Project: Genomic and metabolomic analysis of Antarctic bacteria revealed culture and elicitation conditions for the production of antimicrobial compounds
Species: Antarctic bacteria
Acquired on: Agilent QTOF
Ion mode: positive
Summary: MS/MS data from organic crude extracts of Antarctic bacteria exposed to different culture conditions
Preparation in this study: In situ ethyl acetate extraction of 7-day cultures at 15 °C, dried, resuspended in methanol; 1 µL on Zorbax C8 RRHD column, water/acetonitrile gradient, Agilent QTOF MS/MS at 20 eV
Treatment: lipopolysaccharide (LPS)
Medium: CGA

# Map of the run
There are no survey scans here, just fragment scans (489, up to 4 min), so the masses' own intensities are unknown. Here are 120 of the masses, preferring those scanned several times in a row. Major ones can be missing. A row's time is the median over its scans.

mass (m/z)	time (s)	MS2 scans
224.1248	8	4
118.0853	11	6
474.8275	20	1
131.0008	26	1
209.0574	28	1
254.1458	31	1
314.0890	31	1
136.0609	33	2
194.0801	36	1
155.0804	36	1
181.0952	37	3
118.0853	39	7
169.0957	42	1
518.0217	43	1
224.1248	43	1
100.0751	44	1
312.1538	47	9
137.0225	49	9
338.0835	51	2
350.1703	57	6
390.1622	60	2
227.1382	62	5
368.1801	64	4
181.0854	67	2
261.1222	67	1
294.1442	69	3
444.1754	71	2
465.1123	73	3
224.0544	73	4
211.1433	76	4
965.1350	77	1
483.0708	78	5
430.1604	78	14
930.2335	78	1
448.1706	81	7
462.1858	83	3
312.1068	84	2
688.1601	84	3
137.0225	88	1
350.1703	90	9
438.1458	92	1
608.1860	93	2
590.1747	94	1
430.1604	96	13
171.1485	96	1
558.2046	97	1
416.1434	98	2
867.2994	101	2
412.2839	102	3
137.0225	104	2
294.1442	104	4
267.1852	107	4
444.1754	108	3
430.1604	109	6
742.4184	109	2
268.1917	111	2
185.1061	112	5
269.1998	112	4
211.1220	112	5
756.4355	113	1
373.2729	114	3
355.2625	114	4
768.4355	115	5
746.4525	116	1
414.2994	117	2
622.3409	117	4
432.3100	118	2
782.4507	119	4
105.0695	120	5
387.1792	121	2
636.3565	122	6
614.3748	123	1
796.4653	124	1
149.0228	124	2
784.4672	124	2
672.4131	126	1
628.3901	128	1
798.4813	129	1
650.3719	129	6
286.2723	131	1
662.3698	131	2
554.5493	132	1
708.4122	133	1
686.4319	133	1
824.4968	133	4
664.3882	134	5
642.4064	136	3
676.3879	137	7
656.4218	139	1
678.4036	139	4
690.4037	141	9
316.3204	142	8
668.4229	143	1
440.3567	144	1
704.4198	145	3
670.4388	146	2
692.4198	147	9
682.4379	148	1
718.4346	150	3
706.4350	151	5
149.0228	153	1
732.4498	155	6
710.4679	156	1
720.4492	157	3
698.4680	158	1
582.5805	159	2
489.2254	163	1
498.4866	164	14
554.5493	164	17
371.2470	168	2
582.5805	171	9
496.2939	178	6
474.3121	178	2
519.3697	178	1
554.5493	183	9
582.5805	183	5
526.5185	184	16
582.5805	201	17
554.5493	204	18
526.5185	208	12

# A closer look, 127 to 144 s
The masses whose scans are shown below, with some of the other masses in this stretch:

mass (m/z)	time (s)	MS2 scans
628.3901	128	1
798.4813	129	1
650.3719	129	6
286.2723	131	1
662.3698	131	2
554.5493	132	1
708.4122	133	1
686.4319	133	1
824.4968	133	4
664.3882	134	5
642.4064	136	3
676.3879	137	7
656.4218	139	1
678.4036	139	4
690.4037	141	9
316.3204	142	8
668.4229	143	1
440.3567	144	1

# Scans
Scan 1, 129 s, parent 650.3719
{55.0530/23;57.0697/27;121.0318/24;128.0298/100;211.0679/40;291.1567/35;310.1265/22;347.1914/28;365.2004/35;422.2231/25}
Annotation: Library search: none. No formula scored well. Fragments with one fitting formula: 57.0697 C4H9+, 55.0530 C4H7+.

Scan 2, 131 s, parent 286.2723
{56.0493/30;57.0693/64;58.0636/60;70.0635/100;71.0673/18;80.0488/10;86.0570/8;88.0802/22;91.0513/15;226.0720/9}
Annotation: Composition C17H36NO2+; not identified further. Confidence 1.00.
Assigned peaks:
  m/z 80.0488 C5H6N+
  m/z 70.0635 C4H8N+
  m/z 58.0636 C3H8N+
  m/z 57.0693 C4H9+
  m/z 56.0493 C3H6N+

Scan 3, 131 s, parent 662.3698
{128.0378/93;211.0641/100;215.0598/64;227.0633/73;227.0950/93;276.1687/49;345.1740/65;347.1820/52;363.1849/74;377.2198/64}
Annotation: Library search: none. No formula scored well.

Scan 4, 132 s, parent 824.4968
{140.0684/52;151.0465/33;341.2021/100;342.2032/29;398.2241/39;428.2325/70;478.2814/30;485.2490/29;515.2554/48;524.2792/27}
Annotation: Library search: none. No formula scored well.

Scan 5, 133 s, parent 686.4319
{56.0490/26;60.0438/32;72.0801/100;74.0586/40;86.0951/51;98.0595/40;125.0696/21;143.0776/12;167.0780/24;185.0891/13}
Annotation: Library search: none. No formula scored well. Fragments with one fitting formula: 86.0951 C5H12N+, 74.0586 C3H8NO+, 72.0801 C4H10N+, 60.0438 C2H6NO+, 56.0490 C3H6N+.

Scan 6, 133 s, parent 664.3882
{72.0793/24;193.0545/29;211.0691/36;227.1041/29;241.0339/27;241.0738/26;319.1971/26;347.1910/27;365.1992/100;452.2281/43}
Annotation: Ion formula probably C31H55N5NaO9+. Another ion of the same compound would help confirm this. Confidence 0.79.
Assigned peaks:
  m/z 72.0793 C4H10N+

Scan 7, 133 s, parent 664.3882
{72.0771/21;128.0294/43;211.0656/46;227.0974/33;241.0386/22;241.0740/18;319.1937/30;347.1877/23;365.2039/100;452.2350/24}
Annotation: Ion formula probably C31H55N5NaO9+. Another ion of the same compound would help confirm this. Confidence 0.75.
Assigned peaks:
  m/z 211.0656 C4H11N4O6+

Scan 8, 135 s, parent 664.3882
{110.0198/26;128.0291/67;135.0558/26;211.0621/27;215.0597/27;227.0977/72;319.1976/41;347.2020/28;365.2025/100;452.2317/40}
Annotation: Ion formula probably C31H55N5NaO9+. Another ion of the same compound would help confirm this. Confidence 0.80.
Assigned peaks:
  m/z 135.0558 C7H7N2O+

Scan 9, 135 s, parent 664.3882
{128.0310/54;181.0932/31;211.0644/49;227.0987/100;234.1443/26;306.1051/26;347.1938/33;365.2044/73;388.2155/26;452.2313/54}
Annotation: Ion formula probably C31H55N5NaO9+. Another ion of the same compound would help confirm this. Confidence 0.80.
Assigned peaks:
  m/z 128.0310 C3H7NNaO3+

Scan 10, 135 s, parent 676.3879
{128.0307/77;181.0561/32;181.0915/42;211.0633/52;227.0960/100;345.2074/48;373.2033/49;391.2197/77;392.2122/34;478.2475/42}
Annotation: [M+Na]+ of C32H55N5O9; a weak lead is Stephensiolide E, CCCCCCC=CCCCC(=O)NC1C(=O)NC(CO)C(=O)NC(CO)C(=O)NC(C(C)C)C(=O)NC(C(C)C)C(=O)OC1C or something close to it. Another ion of the same compound would help confirm this. Confidence 0.50.
Assigned peaks:
  m/z 227.0960 C5H15N4O6+
  m/z 181.0915 C4H13N4O4+
  m/z 128.0307 C3H7NNaO3+

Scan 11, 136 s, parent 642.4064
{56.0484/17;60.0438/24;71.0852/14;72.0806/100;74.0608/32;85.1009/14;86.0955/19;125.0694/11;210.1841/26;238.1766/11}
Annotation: Ion formula probably C31H56N5O9+. Confidence 0.82.
Assigned peaks:
  m/z 238.1766 C9H24N3O4+
  m/z 210.1841 C13H24NO+
  m/z 86.0955 C5H12N+
  m/z 85.1009 C6H13+
  m/z 74.0608 C3H8NO+
  m/z 72.0806 C4H10N+
  m/z 71.0852 C5H11+
  m/z 60.0438 C2H6NO+
  m/z 56.0484 C3H6N+

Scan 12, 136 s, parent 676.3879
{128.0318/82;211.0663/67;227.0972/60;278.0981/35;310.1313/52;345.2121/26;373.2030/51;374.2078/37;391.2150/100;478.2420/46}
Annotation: Ion C32H55N5NaO9+, likely [M+Na]+ of C32H55N5O9; structure open. Another ion of the same compound would help confirm this. Confidence 0.72.
Assigned peaks:
  m/z 374.2078 C20H28N3O4+
  m/z 128.0318 C3H7NNaO3+

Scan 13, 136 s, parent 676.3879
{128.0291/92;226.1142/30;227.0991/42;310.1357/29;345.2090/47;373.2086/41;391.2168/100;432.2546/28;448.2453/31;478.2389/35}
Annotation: Ion C32H55N5NaO9+, likely [M+Na]+ of C32H55N5O9; structure open. Another ion of the same compound would help confirm this. Confidence 0.74.
Assigned peaks:
  m/z 448.2453 C23H34N3O6+

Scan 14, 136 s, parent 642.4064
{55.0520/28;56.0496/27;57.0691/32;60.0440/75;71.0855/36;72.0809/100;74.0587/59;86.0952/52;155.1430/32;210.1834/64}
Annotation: Ion formula probably C31H56N5O9+. Confidence 0.82.
Assigned peaks:
  m/z 210.1834 C13H24NO+
  m/z 155.1430 C10H19O+
  m/z 86.0952 C5H12N+
  m/z 72.0809 C4H10N+
  m/z 71.0855 C5H11+
  m/z 60.0440 C2H6NO+
  m/z 57.0691 C4H9+
  m/z 56.0496 C3H6N+

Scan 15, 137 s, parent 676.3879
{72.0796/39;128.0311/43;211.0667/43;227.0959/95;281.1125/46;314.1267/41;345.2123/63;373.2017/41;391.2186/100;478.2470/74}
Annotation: Ion formula probably C32H55N5NaO9+. Another ion of the same compound would help confirm this. Confidence 0.72.
Assigned peaks:
  m/z 227.0959 C5H15N4O6+
  m/z 128.0311 C3H7NNaO3+
  m/z 72.0796 C4H10N+

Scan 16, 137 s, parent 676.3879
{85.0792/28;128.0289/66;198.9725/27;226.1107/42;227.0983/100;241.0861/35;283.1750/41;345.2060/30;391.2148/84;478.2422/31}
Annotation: Ion formula probably C32H55N5NaO9+. Another ion of the same compound would help confirm this. Confidence 0.68.
Assigned peaks:
  m/z 241.0861 C15H13O3+

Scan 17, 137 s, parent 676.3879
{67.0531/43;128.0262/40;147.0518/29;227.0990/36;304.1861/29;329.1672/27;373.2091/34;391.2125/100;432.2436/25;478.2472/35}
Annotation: Ion C32H55N5NaO9+, likely [M+Na]+ of C32H55N5O9; structure open. Another ion of the same compound would help confirm this. Confidence 0.73.

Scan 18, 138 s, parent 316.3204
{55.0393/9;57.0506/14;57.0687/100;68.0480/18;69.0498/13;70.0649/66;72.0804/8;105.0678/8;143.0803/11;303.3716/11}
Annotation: [M+H]+ of C19H41NO2; a weak lead is 2-[2-hydroxyethyl(pentadecyl)amino]ethanol, CCCCCCCCCCCCCCCN(CCO)CCO or something close to it. Confidence 0.53.
Assigned peaks:
  m/z 72.0804 C4H10N+
  m/z 70.0649 C4H8N+
  m/z 68.0480 C4H6N+
  m/z 57.0687 C4H9+

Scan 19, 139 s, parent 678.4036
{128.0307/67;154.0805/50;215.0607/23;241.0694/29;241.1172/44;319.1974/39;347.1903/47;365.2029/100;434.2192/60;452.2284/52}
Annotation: Ion C32H57N5NaO9+, likely [M+Na]+ of C32H57N5O9; structure open. Another ion of the same compound would help confirm this. Confidence 0.87.
Assigned peaks:
  m/z 154.0805 C3H12N3O4+
  m/z 128.0307 C3H7NNaO3+

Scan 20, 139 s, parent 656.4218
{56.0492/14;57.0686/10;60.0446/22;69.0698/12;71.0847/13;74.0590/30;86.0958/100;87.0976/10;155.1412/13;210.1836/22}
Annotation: Appears at about the same time as scan 19, and together they fit one molecule, C32H57N5O9, as [M+Na]+ there and [M+H]+ here. The ion is then C32H58N5O9+.
Assigned peaks:
  m/z 210.1836 C13H24NO+
  m/z 86.0958 C5H12N+
  m/z 74.0590 C3H8NO+
  m/z 71.0847 C5H11+
  m/z 69.0698 C5H9+
  m/z 60.0446 C2H6NO+
  m/z 57.0686 C4H9+
  m/z 56.0492 C3H6N+

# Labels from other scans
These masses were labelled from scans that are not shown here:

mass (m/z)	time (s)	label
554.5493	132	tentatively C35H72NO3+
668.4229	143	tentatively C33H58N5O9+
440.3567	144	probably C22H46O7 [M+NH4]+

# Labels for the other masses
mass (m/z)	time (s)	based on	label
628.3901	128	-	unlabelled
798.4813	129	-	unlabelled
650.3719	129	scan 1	unlabelled
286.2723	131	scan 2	C17H36NO2+
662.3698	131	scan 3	unlabelled
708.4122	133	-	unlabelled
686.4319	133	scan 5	unlabelled
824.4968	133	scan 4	unlabelled
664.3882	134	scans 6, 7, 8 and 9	tentatively C31H55N5NaO9+
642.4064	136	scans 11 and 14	tentatively C31H56N5O9+
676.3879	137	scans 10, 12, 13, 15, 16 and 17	tentatively Stephensiolide E or an isomer, C32H55N5O9 [M+Na]+
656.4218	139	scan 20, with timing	probably [M+H]+ of the molecule that gives 678.4036 (C32H57N5O9)
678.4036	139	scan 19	probably C32H57N5O9 [M+Na]+
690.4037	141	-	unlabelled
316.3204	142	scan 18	tentatively 2-[2-hydroxyethyl(pentadecyl)amino]ethanol or an isomer, C19H41NO2 [M+H]+, usually a lab contaminant

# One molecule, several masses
- At 139 s, 2 masses probably come from one molecule, C32H57N5O9: 678.4036 [M+Na]+ and 656.4218 [M+H]+.